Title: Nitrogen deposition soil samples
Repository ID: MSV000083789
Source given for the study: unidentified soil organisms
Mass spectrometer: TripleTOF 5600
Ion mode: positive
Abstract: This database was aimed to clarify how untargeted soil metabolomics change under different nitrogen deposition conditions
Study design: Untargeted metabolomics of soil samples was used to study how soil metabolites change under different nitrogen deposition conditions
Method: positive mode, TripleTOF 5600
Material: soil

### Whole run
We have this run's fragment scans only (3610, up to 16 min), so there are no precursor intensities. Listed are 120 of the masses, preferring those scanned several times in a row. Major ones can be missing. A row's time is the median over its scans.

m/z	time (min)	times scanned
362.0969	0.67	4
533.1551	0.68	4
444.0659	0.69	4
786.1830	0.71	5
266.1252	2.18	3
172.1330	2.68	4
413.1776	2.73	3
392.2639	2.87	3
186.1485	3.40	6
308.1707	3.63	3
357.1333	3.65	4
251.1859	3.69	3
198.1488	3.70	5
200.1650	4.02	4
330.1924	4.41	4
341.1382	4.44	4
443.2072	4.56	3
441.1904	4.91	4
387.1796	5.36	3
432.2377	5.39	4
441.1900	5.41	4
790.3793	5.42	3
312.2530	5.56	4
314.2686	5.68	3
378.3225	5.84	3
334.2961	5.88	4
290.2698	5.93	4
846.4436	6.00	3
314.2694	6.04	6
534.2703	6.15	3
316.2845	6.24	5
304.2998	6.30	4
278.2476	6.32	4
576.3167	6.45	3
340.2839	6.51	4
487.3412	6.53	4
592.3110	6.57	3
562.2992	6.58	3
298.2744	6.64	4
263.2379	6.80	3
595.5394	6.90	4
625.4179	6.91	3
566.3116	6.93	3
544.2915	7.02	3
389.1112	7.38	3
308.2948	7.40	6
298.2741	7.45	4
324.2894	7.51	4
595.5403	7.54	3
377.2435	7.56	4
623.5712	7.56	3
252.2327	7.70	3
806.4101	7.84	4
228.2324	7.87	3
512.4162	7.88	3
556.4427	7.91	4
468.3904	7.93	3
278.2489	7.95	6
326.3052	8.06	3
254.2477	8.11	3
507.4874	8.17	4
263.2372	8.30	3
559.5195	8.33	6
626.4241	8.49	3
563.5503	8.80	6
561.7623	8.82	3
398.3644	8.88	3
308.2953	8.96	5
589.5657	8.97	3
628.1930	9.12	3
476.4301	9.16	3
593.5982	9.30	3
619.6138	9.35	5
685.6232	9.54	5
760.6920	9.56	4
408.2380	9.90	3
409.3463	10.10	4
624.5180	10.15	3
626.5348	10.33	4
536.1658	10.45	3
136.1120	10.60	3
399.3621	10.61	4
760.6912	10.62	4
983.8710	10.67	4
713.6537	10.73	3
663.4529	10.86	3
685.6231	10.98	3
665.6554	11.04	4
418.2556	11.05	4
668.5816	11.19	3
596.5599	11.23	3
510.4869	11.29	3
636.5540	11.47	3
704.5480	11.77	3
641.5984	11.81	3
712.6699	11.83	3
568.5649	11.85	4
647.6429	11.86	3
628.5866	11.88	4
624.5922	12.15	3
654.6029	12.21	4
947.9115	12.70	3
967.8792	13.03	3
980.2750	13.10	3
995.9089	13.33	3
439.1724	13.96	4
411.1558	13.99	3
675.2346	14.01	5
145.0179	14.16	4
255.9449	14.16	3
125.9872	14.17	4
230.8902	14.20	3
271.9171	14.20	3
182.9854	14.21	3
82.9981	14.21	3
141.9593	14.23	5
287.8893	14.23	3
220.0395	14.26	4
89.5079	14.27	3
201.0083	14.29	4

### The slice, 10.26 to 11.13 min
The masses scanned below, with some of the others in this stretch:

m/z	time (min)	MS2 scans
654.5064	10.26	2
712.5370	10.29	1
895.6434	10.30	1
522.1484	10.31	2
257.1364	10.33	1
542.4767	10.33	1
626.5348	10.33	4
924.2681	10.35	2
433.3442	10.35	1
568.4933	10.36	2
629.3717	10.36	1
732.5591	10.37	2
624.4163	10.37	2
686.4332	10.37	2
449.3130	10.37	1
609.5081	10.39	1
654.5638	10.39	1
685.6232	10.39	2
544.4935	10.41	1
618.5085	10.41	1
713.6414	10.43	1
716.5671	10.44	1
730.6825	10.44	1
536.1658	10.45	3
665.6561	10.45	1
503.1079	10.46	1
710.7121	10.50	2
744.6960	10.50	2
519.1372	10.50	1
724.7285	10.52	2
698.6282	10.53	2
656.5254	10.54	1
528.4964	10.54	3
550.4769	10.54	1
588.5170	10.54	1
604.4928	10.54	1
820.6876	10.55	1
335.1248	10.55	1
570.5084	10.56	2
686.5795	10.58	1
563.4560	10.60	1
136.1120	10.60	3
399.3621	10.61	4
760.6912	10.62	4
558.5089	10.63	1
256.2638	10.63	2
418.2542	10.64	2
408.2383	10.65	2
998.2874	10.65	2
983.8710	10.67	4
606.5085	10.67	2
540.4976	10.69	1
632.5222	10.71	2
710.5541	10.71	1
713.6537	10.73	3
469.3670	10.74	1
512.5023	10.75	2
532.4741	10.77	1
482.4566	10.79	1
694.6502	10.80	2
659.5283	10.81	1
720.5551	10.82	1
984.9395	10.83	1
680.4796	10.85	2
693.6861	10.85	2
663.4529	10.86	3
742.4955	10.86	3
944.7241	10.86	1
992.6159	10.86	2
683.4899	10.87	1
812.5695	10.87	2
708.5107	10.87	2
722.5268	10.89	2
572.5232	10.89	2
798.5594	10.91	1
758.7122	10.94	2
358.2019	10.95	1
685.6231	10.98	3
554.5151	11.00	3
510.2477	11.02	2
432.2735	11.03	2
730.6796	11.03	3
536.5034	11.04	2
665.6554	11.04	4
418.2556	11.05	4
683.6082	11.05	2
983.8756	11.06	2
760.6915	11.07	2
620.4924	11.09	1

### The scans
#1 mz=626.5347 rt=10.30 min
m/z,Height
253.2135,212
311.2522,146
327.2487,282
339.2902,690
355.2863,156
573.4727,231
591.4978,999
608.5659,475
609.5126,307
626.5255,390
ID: Tentative composition C37H72NO6+. Estimated probability 0.61.
Peak assignments:
- 339.2902 C21H39O3+
- 355.2863 C21H39O4+
- 591.4978 C37H67O5+ (H2O + NH3 lost)
- 609.5126 C37H69O6+ (NH3 lost)

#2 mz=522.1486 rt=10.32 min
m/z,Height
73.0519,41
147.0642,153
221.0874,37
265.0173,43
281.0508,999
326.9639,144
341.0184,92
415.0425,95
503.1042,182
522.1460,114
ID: Likely siloxane background ion. Estimated probability 0.95.

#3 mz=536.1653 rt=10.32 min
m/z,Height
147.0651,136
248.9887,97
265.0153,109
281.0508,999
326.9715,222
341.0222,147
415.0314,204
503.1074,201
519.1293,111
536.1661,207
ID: Likely siloxane background ion. Estimated probability 0.95.

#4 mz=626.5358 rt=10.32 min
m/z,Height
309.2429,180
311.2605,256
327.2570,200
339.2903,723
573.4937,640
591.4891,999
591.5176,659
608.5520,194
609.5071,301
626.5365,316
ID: Tentative composition C37H72NO6+. Estimated probability 0.84.
Peak assignments:
- 309.2429 C19H33O3+
- 339.2903 C21H39O3+
- 609.5071 C37H69O6+ (NH3 lost)
- 626.5365 C37H72NO6+ precursor

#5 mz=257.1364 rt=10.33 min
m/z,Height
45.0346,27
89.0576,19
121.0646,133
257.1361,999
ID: Ion C11H22NaO5+, likely [M+Na]+ of C11H22O5; structure open. Estimated probability 0.92. Class: Carboxylic acids and derivatives. This ion alone may not settle the call.
Peak assignments:
- 45.0346 C2H5O+
- 121.0646 C8H9O+
- 257.1361 C11H22NaO5+ precursor

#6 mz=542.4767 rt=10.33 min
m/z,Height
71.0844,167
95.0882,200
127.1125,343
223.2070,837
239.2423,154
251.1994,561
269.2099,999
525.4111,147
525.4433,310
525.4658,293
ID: Tentative composition C32H64NO5+. Estimated probability 0.58.
Peak assignments:
- 71.0844 C5H11+
- 127.1125 C8H15O+
- 223.2070 C15H27O+
- 251.1994 C16H27O2+
- 269.2099 C16H29O3+

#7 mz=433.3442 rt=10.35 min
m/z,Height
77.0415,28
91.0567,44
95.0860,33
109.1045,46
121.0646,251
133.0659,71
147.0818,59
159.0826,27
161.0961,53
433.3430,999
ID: Composition C29H46NaO+; not identified further. This ion alone may not settle the call. Estimated probability 0.98.
Peak assignments:
- 95.0860 C7H11+
- 121.0646 C8H9O+
- 133.0659 C9H9O+
- 147.0818 C10H11O+
- 161.0961 C11H13O+
- 433.3430 C29H46NaO+ precursor

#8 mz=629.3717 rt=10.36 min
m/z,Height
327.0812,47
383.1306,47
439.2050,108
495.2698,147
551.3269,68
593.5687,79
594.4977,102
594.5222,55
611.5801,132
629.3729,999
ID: Tentative composition C38H55NaO4P+. This ion alone may not settle the call.

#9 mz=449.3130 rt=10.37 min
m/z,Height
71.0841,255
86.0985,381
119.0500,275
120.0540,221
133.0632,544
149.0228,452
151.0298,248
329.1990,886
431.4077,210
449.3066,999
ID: By mass alone: 71.0841 C5H11+. No formula scored well. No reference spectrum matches.

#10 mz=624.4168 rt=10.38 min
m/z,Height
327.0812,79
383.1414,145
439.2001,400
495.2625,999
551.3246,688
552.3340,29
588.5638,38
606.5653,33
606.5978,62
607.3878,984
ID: Tentative composition C38H59NO4P+. Estimated probability 0.64.
Structure candidates for C38H55O4P [M+NH4]+, most likely first:
- 17% CC(C)(C)c1ccc(OP(=O)(Oc2ccc(C(C)(C)C)cc2C(C)(C)C)Oc2ccc(C(C)(C)C)cc2C(C)(C)C)cc1 (in silico)
- 83% none of these
Peak assignments:
- 383.1414 C22H24O4P+
- 439.2001 C26H32O4P+
- 495.2625 C30H40O4P+
- 551.3246 C34H48O4P+ (C4H11N lost)
- 607.3878 C38H56O4P+ (NH3 lost)

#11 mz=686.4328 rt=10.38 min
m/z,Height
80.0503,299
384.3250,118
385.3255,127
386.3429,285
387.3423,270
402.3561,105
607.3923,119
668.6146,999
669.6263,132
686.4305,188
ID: By mass alone: 80.0503 C5H6N+. No formula scored well. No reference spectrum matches.

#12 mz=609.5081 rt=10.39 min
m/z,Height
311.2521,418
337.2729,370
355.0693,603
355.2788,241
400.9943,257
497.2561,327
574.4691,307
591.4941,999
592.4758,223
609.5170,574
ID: Tentative composition C37H69O6+.

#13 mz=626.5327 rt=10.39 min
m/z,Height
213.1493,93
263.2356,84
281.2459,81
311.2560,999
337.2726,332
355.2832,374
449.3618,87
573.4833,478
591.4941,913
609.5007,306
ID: Composition C37H72NO6+; not identified further. Estimated probability 1.00.
Peak assignments:
- 213.1493 C12H21O3+
- 263.2356 C18H31O+
- 281.2459 C18H33O2+
- 311.2560 C19H35O3+
- 337.2726 C21H37O3+
- 355.2832 C21H39O4+
- 573.4833 C37H65O4+ (2 H2O + NH3 lost)
- 591.4941 C37H67O5+ (H2O + NH3 lost)

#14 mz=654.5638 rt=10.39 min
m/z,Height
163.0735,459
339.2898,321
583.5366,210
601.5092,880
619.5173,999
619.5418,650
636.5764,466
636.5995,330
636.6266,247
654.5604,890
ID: Tentative composition C39H76NO6+. This scan alone may not settle the call.

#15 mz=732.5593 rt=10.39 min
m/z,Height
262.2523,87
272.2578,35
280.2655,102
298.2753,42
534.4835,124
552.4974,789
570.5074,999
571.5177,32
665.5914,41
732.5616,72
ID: Tentatively the lipid HexCer 34:1;O4 (C40H77NO10, [M+H]+). Estimated probability 0.53.
Peak assignments:
- 262.2523 C18H32N+
- 280.2655 C18H34NO+
- 298.2753 C18H36NO2+
- 534.4835 C34H64NO3+
- 552.4974 C34H66NO4+
- 570.5074 C34H68NO5+
- 732.5616 C40H78NO10+ precursor

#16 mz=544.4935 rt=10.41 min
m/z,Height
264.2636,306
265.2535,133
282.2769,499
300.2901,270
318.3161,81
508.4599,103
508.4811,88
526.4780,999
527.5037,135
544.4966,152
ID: Tentative composition C32H66NO5+. This ion alone may not settle the call. Estimated probability 0.89.
Peak assignments:
- 265.2535 C18H33O+
- 282.2769 C18H36NO+
- 300.2901 C18H38NO2+
- 526.4780 C32H64NO4+ (H2O lost)
- 544.4966 C32H66NO5+ precursor

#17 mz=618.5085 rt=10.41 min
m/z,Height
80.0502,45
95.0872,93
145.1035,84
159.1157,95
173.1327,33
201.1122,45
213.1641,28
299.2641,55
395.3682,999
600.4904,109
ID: Tentative composition C38H68NO5+. This scan alone may not settle the call. Estimated probability 0.70.
Peak assignments:
- 80.0502 C5H6N+
- 159.1157 C12H15+
- 201.1122 C10H17O4+
- 395.3682 C29H47+

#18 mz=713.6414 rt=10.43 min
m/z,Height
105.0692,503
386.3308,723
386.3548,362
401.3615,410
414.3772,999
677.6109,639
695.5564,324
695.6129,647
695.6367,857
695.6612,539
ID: Tentative composition C42H85N2O6+. This ion alone may not settle the call.

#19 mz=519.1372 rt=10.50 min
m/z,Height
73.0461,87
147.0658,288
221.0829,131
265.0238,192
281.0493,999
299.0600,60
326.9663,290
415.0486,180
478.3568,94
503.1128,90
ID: Likely siloxane background ion. Estimated probability 0.95.

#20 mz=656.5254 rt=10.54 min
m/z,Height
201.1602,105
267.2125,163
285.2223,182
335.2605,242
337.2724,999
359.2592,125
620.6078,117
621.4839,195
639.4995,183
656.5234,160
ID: Composition C41H70NO5+; not identified further. Estimated probability 0.99. Class: Glycerolipids.
Peak assignments:
- 267.2125 C20H27+
- 285.2223 C20H29O+
- 337.2724 C21H37O3+
- 359.2592 C23H35O3+
- 621.4839 C41H65O4+ (H2O + NH3 lost)
- 639.4995 C41H67O5+ (NH3 lost)
- 656.5234 C41H70NO5+ precursor

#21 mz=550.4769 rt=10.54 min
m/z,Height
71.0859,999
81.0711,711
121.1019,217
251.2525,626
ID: Tentatively the lipid Cer 32:0;O3 (C32H65NO4, [M+Na]+). This ion alone may not settle the call. Estimated probability 0.52.
Peak assignments:
- 71.0859 C5H11+
- 81.0711 C6H9+
- 121.1019 C9H13+

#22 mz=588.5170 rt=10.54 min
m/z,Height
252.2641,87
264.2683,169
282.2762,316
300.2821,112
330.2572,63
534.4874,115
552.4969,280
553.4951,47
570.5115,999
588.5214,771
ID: Tentatively the lipid Cer 34:0;O5 (C34H69NO6, [M+H]+). Estimated probability 0.54.
Peak assignments:
- 264.2683 C18H34N+
- 534.4874 C34H64NO3+ (3 H2O lost)
- 552.4969 C34H66NO4+ (2 H2O lost)
- 570.5115 C34H68NO5+ (H2O lost)
- 588.5214 C34H70NO6+ precursor

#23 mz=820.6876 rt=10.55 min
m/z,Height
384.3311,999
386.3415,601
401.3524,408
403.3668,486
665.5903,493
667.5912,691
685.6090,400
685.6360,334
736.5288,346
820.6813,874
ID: No formula scored well. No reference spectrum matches.

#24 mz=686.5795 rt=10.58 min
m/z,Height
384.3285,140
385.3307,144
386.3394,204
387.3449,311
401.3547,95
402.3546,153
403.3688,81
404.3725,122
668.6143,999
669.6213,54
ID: Tentative composition C42H81KNO3+. This ion alone may not settle the call. Much of the strong signal is not assigned to this ion.

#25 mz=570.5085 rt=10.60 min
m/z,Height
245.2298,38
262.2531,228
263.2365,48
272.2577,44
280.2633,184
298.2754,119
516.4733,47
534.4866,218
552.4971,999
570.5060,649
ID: Comes out with scan 22, and the two masses fit one molecule, C34H69NO6, as [M+H]+ there and [M+H-H2O]+ here. So this ion is probably C34H68NO5+.
Peak assignments:
- 262.2531 C18H32N+
- 263.2365 C18H31O+
- 272.2577 C16H34NO2+
- 280.2633 C18H34NO+
- 298.2754 C18H36NO2+
- 534.4866 C34H64NO3+ (2 H2O lost)
- 552.4971 C34H66NO4+ (H2O lost)
- 570.5060 C34H68NO5+ precursor

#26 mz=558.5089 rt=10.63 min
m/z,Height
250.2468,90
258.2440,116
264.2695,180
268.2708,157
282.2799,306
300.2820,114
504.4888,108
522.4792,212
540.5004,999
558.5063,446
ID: Composition C33H68NO5+; not identified further. This ion alone may not settle the call. Estimated probability 0.93.
Peak assignments:
- 258.2440 C15H32NO2+
- 264.2695 C18H34N+
- 282.2799 C18H36NO+
- 540.5004 C33H66NO4+ (H2O lost)
- 558.5063 C33H68NO5+ precursor

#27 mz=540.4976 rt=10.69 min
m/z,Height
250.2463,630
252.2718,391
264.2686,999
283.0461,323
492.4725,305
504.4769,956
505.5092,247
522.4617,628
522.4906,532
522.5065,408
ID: Composition C33H66NO4+; not identified further. Estimated probability 0.96.
Peak assignments:
- 264.2686 C18H34N+
- 504.4769 C33H62NO2+ (2 H2O lost)
- 522.4906 C33H64NO3+ (H2O lost)

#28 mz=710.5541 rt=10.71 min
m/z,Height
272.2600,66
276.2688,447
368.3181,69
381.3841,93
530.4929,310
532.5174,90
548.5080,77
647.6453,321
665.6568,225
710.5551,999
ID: Composition C41H76NO8+; not identified further. Estimated probability 0.94.
Peak assignments:
- 272.2600 C16H34NO2+
- 276.2688 C19H34N+
- 368.3181 C22H42NO3+
- 530.4929 C35H64NO2+
- 548.5080 C35H66NO3+
- 710.5551 C41H76NO8+ precursor

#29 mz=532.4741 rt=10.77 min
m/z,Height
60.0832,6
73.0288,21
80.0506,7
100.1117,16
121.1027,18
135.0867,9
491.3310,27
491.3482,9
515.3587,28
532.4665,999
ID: By mass alone: 100.1117 C6H14N+, 80.0506 C5H6N+, 73.0288 C3H5O2+. No formula scored well. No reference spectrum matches.

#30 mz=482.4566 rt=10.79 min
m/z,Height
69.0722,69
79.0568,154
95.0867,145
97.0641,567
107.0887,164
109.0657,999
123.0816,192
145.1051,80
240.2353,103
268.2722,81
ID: Tentative formulas, best first: C30H60NO3+ 0.61. If right, neutral C30H59NO3, [M+H]+. Assuming C30H60NO3+: assigned ions: 123.0816 C8H11O+, 109.0657 C7H9O+, 97.0641 C6H9O+, 95.0867 C7H11+. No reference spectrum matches.

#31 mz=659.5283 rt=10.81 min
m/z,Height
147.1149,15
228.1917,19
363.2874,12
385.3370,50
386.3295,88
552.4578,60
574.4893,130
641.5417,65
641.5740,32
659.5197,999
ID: Tentative composition C39H72NaO6+. This ion alone may not settle the call.

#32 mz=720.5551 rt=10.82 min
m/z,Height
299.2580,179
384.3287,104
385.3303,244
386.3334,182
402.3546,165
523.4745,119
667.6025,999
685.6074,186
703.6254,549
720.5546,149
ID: Tentative composition C39H79NO8P+. Much of the strong signal is not assigned to this ion.

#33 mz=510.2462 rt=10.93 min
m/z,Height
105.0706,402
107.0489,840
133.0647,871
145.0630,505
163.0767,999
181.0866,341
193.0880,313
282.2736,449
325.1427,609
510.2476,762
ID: Composition C29H36NO7+; not identified further. Estimated probability 0.98. Class: Benzene and substituted derivatives.
Peak assignments:
- 105.0706 C8H9+
- 107.0489 C7H7O+
- 133.0647 C9H9O+
- 163.0767 C10H11O2+
- 181.0866 C10H13O3+
- 325.1427 C20H21O4+
- 510.2476 C29H36NO7+ precursor

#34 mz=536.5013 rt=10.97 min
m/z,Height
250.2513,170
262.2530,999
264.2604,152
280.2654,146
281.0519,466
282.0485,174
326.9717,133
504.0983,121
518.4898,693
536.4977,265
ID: Likely the lipid Cer 34:2;O2 (C34H65NO3, [M+H]+). Estimated probability 0.75.
Peak assignments:
- 250.2513 C17H32N+
- 262.2530 C18H32N+
- 280.2654 C18H34NO+
- 518.4898 C34H64NO2+ (H2O lost)
- 536.4977 C34H66NO3+ precursor

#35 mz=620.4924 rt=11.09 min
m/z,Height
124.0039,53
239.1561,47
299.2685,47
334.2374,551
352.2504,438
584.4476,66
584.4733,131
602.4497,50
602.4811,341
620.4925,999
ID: Ion C34H70NO6S+, likely [M+H]+ of C34H69NO6S; structure open. Estimated probability 0.93. Class: Fatty Acyls.
Peak assignments:
- 334.2374 C20H32NO3+
- 352.2504 C17H38NO4S+
- 584.4733 C34H66NO4S+ (2 H2O lost)
- 602.4811 C34H68NO5S+ (H2O lost)
- 620.4925 C34H70NO6S+ precursor

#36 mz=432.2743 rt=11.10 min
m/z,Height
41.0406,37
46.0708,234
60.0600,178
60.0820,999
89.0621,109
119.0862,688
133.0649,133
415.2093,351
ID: Composition C25H38NO5+; not identified further. This ion alone may not settle the call. Estimated probability 0.94.
Peak assignments:
- 60.0820 C3H10N+
- 119.0862 C9H11+
- 133.0649 C9H9O+

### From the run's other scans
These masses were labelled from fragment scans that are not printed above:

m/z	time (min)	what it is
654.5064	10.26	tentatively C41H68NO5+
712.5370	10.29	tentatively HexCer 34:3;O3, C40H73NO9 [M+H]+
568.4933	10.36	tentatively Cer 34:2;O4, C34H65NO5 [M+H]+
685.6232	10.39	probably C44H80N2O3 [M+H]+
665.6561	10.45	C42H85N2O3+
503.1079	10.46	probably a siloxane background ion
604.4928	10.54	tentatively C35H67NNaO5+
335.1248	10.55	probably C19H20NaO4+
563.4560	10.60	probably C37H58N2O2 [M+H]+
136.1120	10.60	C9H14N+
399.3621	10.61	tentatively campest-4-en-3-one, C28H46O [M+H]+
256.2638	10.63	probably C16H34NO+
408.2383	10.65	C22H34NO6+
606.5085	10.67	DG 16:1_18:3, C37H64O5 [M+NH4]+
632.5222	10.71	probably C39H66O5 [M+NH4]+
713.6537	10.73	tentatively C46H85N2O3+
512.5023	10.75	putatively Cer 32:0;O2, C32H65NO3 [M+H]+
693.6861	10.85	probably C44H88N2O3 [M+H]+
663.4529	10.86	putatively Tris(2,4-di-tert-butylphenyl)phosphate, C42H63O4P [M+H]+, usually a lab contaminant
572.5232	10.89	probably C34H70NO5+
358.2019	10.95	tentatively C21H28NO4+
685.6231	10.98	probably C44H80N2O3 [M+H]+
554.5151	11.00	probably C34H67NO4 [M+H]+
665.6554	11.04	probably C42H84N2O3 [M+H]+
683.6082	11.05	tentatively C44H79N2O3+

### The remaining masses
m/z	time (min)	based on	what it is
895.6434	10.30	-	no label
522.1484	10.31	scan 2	probably a siloxane background ion
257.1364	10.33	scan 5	probably C11H22O5 [M+Na]+
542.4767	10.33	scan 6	tentatively C32H64NO5+
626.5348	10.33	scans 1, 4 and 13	tentatively C37H72NO6+
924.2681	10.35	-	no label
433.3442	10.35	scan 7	probably C29H46NaO+
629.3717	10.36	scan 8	tentatively C38H55NaO4P+
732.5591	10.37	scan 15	tentatively HexCer 34:1;O4, C40H77NO10 [M+H]+
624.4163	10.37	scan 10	tentatively C38H59NO4P+
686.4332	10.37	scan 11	no label
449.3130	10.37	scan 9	no label
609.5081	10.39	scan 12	tentatively C37H69O6+
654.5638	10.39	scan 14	tentatively C39H76NO6+
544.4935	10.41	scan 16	tentatively C32H66NO5+
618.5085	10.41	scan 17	tentatively C38H68NO5+
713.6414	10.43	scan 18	tentatively C42H85N2O6+
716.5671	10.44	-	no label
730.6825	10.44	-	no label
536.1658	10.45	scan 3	probably a siloxane background ion
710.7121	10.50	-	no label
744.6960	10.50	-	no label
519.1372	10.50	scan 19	probably a siloxane background ion
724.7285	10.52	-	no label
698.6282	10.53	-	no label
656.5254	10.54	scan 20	C41H70NO5+
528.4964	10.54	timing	probably [M+H]+ of the molecule that gives 550.4769 (tentatively Cer 32:0;O3)
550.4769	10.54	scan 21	tentatively Cer 32:0;O3, C32H65NO4 [M+Na]+
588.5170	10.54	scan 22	tentatively Cer 34:0;O5, C34H69NO6 [M+H]+
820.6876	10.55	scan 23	no label
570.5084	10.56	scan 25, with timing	probably [M+H-H2O]+ of the molecule that gives 588.5170 (tentatively Cer 34:0;O5)
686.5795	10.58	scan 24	tentatively C42H81KNO3+ (the spectrum may be mixed)
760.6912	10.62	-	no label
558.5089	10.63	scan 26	probably C33H68NO5+
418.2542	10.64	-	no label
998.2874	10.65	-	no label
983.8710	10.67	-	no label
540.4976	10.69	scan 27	C33H66NO4+
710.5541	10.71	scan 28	C41H76NO8+
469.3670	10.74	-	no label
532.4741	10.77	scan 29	no label
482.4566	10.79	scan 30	no label
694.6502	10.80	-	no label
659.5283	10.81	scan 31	tentatively C39H72NaO6+
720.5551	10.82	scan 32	tentatively C39H79NO8P+ (the spectrum may be mixed)
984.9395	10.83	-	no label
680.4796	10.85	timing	probably [M+NH4]+ of the molecule that gives 663.4529 (putatively Tris(2,4-di-tert-butylphenyl)phosphate), usually a lab contaminant
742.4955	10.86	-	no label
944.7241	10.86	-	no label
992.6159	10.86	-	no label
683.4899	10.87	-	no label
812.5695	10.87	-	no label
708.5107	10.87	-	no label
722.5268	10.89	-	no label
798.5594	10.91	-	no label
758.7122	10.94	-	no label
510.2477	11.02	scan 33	C29H36NO7+
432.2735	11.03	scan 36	probably C25H38NO5+
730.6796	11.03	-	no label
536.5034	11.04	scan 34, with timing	likely Cer 34:2;O2, C34H65NO3 [M+H]+, though it may just be [M+H-H2O]+ of the molecule that gives 554.5151 (C34H67NO4)
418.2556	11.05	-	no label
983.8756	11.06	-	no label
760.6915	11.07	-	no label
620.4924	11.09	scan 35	probably C34H69NO6S [M+H]+

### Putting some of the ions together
- At 10.54 min, 2 masses probably come from one molecule, tentatively Cer 32:0;O3 (C32H65NO4): 550.4769 [M+Na]+ and 528.4964 [M+H]+.
- At 10.54 min, 2 masses probably come from one molecule, tentatively Cer 34:0;O5 (C34H69NO6): 588.5170 [M+H]+ and 570.5084 [M+H-H2O]+.
- At 10.86 min, 2 masses probably come from one molecule, putatively Tris(2,4-di-tert-butylphenyl)phosphate (C42H63O4P), usually a lab contaminant: 663.4529 [M+H]+ and 680.4796 [M+NH4]+.